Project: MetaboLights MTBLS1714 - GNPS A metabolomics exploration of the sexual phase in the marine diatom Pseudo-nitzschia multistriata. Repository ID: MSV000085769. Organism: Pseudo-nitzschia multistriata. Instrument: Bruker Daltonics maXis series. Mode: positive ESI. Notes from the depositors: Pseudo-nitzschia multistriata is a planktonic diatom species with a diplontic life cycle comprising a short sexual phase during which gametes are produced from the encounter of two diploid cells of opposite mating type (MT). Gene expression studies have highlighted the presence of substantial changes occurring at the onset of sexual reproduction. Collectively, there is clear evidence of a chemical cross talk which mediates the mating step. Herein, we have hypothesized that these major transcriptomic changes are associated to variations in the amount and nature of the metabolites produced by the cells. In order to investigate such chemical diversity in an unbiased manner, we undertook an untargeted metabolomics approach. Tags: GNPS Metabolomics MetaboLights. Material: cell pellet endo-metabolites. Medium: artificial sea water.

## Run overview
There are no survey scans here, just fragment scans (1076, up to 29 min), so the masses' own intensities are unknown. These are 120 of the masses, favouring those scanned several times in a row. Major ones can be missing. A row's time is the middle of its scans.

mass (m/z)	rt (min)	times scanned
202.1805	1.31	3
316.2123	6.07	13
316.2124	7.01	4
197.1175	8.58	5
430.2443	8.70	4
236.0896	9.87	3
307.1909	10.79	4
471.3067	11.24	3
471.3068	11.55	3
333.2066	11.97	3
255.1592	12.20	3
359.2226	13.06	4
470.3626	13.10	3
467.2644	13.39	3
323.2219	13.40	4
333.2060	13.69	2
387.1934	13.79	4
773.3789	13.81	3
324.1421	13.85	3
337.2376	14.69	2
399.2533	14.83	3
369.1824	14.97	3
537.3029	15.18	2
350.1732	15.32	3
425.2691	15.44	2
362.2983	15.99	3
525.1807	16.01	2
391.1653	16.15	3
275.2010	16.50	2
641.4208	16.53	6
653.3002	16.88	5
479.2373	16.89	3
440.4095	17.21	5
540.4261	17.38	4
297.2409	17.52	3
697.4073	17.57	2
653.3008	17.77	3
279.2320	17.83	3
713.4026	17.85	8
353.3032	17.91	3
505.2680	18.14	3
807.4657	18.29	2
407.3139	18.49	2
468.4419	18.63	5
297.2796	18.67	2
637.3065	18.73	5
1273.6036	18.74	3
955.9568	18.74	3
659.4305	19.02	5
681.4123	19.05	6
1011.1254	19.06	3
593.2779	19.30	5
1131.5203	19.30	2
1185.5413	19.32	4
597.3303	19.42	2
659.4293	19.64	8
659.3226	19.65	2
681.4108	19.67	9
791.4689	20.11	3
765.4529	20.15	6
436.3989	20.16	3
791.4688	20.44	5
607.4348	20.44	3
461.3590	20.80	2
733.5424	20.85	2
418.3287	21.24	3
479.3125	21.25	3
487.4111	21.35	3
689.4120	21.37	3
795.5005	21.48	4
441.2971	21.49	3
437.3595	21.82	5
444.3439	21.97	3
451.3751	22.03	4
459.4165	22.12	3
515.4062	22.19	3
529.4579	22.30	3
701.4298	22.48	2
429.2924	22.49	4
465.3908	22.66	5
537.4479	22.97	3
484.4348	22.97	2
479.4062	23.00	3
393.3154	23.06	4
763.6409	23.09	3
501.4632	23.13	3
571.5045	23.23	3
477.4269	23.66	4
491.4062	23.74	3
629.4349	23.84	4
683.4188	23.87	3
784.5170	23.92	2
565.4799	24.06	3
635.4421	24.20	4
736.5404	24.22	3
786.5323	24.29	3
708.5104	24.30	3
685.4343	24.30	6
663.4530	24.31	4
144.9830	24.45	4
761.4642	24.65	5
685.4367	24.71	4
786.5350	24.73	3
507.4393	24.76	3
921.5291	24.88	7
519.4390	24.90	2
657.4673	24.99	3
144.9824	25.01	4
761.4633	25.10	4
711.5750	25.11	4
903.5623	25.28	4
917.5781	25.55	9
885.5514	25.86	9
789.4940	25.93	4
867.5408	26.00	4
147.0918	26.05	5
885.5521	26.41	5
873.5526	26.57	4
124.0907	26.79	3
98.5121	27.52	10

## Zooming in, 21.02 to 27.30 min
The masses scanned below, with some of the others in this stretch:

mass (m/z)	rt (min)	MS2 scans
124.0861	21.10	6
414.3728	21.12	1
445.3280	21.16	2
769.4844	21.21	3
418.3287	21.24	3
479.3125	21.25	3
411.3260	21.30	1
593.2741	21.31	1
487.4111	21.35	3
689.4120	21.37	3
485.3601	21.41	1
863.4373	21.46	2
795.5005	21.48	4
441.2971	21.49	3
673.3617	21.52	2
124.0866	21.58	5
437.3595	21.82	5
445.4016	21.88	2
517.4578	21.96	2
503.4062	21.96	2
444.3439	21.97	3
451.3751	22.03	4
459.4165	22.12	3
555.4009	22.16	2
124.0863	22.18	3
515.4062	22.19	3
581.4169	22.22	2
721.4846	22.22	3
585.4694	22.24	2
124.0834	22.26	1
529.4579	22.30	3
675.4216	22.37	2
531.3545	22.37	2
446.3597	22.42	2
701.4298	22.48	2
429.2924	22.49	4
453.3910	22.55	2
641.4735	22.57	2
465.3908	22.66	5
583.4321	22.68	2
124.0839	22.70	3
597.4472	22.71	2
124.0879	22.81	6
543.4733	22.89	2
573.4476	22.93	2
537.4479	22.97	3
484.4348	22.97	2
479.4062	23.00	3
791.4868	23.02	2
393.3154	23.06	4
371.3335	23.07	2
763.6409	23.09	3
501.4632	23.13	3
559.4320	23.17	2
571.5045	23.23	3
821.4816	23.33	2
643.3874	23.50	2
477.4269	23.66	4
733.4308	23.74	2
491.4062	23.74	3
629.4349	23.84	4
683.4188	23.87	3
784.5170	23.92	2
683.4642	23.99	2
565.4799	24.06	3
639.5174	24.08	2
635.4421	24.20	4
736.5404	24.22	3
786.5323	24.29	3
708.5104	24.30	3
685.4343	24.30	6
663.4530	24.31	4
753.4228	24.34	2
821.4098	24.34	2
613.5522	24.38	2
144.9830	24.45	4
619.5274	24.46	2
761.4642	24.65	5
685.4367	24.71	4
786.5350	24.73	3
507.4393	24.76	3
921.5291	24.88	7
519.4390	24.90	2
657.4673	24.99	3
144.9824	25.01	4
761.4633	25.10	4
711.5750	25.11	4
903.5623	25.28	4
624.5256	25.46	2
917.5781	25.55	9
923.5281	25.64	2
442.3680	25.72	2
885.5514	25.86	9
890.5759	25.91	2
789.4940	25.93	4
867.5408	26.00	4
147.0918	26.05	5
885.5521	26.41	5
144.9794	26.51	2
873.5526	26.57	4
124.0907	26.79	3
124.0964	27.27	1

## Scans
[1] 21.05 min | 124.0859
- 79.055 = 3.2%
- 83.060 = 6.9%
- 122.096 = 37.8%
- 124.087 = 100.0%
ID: Ion C6H10N3+, likely [M+H]+ of C6H9N3; structure open.

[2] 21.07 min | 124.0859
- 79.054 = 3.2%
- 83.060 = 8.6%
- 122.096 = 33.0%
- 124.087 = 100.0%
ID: Ion C6H10N3+, likely [M+H]+ of C6H9N3; structure open.

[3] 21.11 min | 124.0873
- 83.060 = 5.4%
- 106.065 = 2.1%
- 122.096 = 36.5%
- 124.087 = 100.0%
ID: Ion formula probably C6H10N3+. This scan alone may not settle the call.

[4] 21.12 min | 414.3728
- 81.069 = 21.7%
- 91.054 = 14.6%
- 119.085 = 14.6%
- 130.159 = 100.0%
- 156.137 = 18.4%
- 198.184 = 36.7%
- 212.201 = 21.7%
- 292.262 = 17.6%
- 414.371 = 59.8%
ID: Small ions: 130.159 C8H20N+, 91.054 C7H7+.

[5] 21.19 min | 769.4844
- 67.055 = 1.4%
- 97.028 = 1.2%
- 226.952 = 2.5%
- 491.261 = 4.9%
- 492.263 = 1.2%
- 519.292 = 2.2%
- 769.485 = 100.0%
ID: Small ions: 97.028 C5H5O2+, 67.055 C5H7+.

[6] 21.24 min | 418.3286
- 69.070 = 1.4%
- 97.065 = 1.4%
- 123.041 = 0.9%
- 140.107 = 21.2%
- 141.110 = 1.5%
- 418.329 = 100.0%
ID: Small ions: 140.107 C8H14NO+, 97.065 C6H9O+, 69.070 C5H9+.

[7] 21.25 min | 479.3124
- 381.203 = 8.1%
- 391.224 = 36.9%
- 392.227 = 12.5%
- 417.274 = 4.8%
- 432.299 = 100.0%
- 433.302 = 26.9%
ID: Formula candidates: C26H43N2O6+, score 0.08.

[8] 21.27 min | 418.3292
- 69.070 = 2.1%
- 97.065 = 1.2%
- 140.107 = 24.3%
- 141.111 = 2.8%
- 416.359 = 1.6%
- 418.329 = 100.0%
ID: Small ions: 140.107 C8H14NO+, 97.065 C6H9O+, 69.070 C5H9+.

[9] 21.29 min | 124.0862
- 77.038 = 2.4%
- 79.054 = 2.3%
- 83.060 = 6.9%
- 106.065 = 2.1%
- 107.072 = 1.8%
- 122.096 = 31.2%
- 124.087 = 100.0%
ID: Small ions: 83.060 C4H7N2+, 79.054 C6H7+, 77.038 C6H5+.

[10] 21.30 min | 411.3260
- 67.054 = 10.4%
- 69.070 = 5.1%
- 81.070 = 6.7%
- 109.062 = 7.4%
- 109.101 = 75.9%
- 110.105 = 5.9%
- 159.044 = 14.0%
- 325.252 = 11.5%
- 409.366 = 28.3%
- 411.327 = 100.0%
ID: Ion formula probably C28H43O2+. This spectrum alone may not be enough to confirm it.
Candidates, with the chance of each: CC(C)C(C)C=CC(C)C1CCC2C3=C(CCC21C)C1(C)CCC(O)CC1=CC3=O as [M+H]+: 21%; Ergosterol peroxide, CC(C)C(C)C=CC(C)C1CCC2C1(C)CCC1C23C=CC2(CC(O)CCC12C)OO3 as [M+H-H2O]+: 3%; none of these: 76%
Assigned peaks: m/z 411.327 C28H43O2+ precursor; m/z 325.252 C23H33O+; m/z 159.044 C10H7O2+; m/z 109.101 C8H13+; m/z 81.070 C6H9+; m/z 69.070 C5H9+; m/z 67.054 C5H7+

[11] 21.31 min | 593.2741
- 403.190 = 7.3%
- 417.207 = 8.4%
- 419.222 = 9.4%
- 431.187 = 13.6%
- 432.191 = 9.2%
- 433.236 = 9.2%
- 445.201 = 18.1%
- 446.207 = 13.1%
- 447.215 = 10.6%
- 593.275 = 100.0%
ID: Ion C35H37N4O5+, likely [M+H]+ of C35H36N4O5; structure open.
Assigned peaks: m/z 593.275 C35H37N4O5+ precursor; m/z 447.215 C26H29N3O4+•; m/z 446.207 C26H28N3O4+; m/z 445.201 C28H29O5+; m/z 433.236 C26H31N3O3+•; m/z 419.222 C27H31O4+; m/z 403.190 C26H27O4+

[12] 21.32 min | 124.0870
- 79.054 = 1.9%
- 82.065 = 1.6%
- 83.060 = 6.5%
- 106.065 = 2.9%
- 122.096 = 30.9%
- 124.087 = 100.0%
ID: Ion formula probably C6H10N3+.

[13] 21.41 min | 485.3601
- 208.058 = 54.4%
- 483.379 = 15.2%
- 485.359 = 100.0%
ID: Composition C26H54KO5+; not identified further. This ion alone may not settle the call.

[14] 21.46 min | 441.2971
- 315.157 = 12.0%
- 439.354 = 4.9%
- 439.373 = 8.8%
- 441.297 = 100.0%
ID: Tentatively Diisononyl phthalate, CC(C)CCCCCCOC(=O)c1ccccc1C(=O)OCCCCCCC(C)C or a related isomer (C26H42O4, [M+Na]+).

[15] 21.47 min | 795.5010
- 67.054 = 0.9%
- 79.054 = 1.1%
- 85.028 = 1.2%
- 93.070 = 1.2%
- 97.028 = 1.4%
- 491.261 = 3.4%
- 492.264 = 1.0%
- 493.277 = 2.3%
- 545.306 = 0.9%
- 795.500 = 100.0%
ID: Small ions: 93.070 C7H9+, 85.028 C4H5O2+, 79.054 C6H7+, 67.054 C5H7+.

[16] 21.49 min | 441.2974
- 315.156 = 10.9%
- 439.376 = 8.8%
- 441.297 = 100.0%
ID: Tentatively Diisononyl phthalate, CC(C)CCCCCCOC(=O)c1ccccc1C(=O)OCCCCCCC(C)C or a related isomer (C26H42O4, [M+Na]+). This scan alone may not settle the call.
Candidates for C26H42O4 [M+Na]+, with the chance of each: Diisononyl phthalate, CC(C)CCCCCCOC(=O)c1ccccc1C(=O)OCCCCCCC(C)C: 42%; Bis(3,5,5-trimethylhexyl) phthalate, CC(CCOC(=O)c1ccccc1C(=O)OCCC(C)CC(C)(C)C)CC(C)(C)C: 12%; Dinonyl phthalate, CCCCCCCCCOC(=O)c1ccccc1C(=O)OCCCCCCCCC: 7%; bis(2,5-dimethylheptyl) benzene-1,2-dicarboxylate, CCC(C)CCC(C)COC(=O)c1ccccc1C(=O)OCC(C)CCC(C)CC: 3%; none of these: 36%
Assigned peaks: m/z 441.297 C26H42NaO4+ precursor; m/z 315.156 C17H24NaO4+

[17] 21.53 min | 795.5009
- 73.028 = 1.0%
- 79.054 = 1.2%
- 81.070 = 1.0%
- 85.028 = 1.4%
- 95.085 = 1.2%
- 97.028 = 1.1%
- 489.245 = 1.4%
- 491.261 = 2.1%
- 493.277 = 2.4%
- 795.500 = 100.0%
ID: Small ions: 97.028 C5H5O2+, 95.085 C7H11+, 85.028 C4H5O2+, 81.070 C6H9+, 79.054 C6H7+, 73.028 C3H5O2+.

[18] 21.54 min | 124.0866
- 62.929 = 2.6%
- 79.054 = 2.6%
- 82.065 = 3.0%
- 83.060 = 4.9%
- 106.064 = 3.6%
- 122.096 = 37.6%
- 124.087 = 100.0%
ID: Ion formula probably C6H10N3+.

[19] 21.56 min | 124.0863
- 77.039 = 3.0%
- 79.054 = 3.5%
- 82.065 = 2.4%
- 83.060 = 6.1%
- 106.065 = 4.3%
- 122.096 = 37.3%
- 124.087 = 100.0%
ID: Small ions: 83.060 C4H7N2+, 82.065 C5H8N+, 79.054 C6H7+, 77.039 C6H5+.

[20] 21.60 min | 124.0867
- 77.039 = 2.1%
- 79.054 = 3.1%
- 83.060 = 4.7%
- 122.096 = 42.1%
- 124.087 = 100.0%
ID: Ion formula probably C6H10N3+. This scan alone may not settle the call.

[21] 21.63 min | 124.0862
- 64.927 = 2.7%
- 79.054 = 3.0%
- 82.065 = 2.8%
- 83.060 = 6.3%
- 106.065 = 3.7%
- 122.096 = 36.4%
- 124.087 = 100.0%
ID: Small ions: 83.060 C4H7N2+, 82.065 C5H8N+, 79.054 C6H7+.

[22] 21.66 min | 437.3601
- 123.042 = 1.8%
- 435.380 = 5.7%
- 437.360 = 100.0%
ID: Ion formula probably C25H50NaO4+. This scan alone may not settle the call.

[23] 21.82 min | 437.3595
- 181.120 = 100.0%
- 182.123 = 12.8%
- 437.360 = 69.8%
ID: Ion C25H50NaO4+, likely [M+Na]+ of C25H50O4; structure open.
Assigned peaks: m/z 437.360 C25H50NaO4+ precursor; m/z 181.120 C9H18NaO2+

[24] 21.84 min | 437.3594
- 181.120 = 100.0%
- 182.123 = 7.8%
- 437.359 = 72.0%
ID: Ion C25H50NaO4+, likely [M+Na]+ of C25H50O4; structure open.
Assigned peaks: m/z 437.359 C25H50NaO4+ precursor; m/z 181.120 C9H18NaO2+

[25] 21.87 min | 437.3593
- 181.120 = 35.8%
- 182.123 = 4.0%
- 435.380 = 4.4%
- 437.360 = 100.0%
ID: Ion C25H50NaO4+, likely [M+Na]+ of C25H50O4; structure open.
Assigned peaks: m/z 437.360 C25H50NaO4+ precursor; m/z 181.120 C9H18NaO2+

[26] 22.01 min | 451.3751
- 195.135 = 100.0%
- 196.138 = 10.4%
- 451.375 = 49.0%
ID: Ion C26H52NaO4+, likely [M+Na]+ of C26H52O4; structure open.
Assigned peaks: m/z 451.375 C26H52NaO4+ precursor; m/z 195.135 C10H20NaO2+

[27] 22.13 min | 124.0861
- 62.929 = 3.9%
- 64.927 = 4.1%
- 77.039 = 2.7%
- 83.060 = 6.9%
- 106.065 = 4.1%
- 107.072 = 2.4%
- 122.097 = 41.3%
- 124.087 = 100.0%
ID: Small ions: 83.060 C4H7N2+, 77.039 C6H5+.

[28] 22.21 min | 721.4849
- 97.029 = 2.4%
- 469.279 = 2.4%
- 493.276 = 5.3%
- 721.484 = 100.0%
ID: Ion formula probably C39H70NaO10+. This scan alone may not settle the call.

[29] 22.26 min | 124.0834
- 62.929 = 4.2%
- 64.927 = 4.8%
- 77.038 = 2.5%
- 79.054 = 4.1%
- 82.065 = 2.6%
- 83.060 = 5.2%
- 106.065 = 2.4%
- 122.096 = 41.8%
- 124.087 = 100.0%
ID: Unassigned.

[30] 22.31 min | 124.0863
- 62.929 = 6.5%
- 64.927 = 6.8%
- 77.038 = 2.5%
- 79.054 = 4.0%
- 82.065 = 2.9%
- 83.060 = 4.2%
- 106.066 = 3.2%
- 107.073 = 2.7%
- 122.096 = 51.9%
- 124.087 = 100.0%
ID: Small ions: 83.060 C4H7N2+, 82.065 C5H8N+.

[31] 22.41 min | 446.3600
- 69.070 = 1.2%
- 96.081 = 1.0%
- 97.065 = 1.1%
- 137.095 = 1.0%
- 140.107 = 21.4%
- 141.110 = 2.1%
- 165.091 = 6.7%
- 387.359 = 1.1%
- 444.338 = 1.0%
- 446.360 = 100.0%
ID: Small ions: 140.107 C8H14NO+, 97.065 C6H9O+, 69.070 C5H9+. Formula candidates: C23H48N3O5+, score 0.14.

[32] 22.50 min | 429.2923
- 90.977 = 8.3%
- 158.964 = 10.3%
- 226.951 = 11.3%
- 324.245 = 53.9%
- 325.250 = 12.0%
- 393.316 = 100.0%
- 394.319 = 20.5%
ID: Mass differences fit HCl to 393.316. Formula candidates: C28H42ClO+, score 0.18.

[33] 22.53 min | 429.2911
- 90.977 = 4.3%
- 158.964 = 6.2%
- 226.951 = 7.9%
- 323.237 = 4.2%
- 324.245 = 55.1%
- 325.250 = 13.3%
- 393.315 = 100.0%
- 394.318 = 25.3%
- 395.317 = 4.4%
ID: Mass differences fit HCl to 393.315. Formula candidates: C28H42ClO+, score 0.12.

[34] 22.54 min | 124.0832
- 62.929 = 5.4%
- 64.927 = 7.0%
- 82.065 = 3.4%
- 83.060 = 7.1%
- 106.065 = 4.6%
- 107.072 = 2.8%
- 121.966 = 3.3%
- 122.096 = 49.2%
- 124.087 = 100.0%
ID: Not annotated.

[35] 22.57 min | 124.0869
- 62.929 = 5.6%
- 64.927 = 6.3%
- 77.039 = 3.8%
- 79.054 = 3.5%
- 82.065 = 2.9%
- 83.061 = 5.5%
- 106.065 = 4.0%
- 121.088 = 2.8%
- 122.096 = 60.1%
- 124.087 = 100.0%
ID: Ion formula probably C6H10N3+. This spectrum alone may not be enough to confirm it.

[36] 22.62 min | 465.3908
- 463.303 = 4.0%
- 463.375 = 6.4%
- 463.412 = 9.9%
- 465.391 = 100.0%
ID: Ion formula probably C27H54NaO4+. This scan alone may not settle the call.

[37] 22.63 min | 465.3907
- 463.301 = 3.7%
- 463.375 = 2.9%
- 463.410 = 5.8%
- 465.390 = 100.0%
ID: Ion formula probably C27H54NaO4+. This scan alone may not settle the call.

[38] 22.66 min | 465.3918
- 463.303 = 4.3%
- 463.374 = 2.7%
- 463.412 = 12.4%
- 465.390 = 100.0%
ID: Ion formula probably C27H54NaO4+. This scan alone may not settle the call.

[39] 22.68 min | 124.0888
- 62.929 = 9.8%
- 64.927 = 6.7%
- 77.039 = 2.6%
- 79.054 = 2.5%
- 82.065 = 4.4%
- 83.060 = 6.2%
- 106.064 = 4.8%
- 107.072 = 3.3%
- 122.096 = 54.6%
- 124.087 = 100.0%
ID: No confident match or formula.

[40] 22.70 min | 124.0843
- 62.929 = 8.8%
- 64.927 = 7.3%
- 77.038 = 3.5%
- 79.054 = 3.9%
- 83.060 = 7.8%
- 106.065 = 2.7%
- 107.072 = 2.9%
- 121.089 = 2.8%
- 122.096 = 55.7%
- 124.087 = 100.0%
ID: No confident match or formula.

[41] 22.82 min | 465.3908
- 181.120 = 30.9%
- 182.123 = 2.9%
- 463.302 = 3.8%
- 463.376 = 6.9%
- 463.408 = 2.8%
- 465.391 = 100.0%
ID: Ion formula probably C27H54NaO4+.
Assigned peaks: m/z 465.391 C27H54NaO4+ precursor; m/z 181.120 C9H18NaO2+

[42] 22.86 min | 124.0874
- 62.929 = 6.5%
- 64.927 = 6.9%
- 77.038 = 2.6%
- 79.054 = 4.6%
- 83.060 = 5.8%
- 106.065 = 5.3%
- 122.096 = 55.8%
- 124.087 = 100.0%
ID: Ion formula probably C6H10N3+.

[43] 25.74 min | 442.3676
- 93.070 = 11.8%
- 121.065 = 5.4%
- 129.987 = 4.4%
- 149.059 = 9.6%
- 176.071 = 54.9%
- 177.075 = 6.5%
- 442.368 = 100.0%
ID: Small ions: 121.065 C8H9O+, 93.070 C7H9+. Formula candidates: C29H48NO2+, score 0.47.

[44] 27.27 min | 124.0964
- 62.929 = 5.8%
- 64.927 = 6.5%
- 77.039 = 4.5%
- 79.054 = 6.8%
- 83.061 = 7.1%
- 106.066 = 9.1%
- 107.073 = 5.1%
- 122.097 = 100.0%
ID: Unknown.

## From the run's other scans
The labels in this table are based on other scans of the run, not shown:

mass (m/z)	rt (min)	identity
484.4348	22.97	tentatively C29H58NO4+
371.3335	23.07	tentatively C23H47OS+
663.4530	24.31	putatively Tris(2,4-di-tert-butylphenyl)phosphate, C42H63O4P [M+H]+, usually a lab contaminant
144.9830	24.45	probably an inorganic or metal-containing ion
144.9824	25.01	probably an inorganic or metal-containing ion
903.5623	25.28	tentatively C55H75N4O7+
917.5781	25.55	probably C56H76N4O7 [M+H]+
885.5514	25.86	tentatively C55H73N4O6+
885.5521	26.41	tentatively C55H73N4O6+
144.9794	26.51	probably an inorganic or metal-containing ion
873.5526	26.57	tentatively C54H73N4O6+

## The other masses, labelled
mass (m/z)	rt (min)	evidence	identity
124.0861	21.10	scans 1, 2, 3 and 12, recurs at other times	probably C6H9N3 [M+H]+ (perhaps background, or a peak's tail)
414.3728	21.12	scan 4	unlabelled
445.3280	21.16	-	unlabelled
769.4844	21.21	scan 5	unlabelled
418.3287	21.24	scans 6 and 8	unlabelled
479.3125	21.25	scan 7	unlabelled
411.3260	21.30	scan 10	tentatively C28H43O2+
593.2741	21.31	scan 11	probably C35H36N4O5 [M+H]+
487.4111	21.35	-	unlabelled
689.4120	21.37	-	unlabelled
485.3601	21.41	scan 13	probably C26H54KO5+
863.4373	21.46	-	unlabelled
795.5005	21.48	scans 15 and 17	unlabelled
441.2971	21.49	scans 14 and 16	tentatively Diisononyl phthalate or an isomer, C26H42O4 [M+Na]+, usually a lab contaminant
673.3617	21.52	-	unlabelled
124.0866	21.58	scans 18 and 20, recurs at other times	tentatively C6H10N3+ (perhaps background, or a peak's tail)
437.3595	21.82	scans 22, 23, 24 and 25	probably C25H50O4 [M+Na]+
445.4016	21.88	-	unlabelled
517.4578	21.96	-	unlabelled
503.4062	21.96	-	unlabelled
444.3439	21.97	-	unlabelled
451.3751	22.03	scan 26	probably C26H52O4 [M+Na]+
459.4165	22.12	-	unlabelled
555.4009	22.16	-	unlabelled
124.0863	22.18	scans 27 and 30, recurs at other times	unlabelled (perhaps background, or a peak's tail)
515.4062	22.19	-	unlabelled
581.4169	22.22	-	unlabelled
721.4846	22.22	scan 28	tentatively C39H70NaO10+
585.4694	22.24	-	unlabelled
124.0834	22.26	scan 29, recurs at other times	unlabelled (perhaps background, or a peak's tail)
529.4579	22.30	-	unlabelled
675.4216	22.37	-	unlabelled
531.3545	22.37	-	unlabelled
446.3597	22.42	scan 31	unlabelled
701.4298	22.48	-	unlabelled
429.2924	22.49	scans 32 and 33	unlabelled
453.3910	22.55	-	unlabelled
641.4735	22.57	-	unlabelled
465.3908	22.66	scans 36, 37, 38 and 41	tentatively C27H54NaO4+
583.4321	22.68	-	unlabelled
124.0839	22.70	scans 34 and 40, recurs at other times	unlabelled (perhaps background, or a peak's tail)
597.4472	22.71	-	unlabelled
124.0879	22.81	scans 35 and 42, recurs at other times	tentatively C6H10N3+ (perhaps background, or a peak's tail)
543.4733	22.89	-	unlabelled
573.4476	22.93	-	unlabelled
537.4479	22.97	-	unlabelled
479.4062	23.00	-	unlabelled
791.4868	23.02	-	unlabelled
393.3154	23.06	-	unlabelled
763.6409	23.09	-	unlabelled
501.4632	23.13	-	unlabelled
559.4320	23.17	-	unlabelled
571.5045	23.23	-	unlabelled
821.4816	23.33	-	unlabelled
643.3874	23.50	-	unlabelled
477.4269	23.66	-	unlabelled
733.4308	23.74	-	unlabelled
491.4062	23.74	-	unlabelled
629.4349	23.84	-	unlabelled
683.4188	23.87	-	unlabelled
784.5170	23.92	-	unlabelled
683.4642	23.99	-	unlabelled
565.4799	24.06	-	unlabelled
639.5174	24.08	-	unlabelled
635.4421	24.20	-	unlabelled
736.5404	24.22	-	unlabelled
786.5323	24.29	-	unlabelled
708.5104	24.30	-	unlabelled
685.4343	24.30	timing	probably [M+Na]+ of the molecule that gives 663.4530 (putatively Tris(2,4-di-tert-butylphenyl)phosphate), usually a lab contaminant
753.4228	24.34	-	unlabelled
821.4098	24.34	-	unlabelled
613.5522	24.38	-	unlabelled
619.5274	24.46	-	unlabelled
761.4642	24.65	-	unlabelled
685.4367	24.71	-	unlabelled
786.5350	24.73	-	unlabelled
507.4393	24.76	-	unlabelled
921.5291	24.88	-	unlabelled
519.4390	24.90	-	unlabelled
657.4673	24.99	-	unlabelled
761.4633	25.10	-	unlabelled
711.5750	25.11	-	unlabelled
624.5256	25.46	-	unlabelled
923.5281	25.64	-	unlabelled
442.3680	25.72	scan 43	unlabelled
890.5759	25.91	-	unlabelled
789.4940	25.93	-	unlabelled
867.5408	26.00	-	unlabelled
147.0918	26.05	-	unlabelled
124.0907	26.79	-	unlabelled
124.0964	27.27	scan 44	unlabelled

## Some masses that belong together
- At 24.31 min, 2 masses probably come from one molecule, putatively Tris(2,4-di-tert-butylphenyl)phosphate (C42H63O4P), usually a lab contaminant: 663.4530 [M+H]+ and 685.4343 [M+Na]+.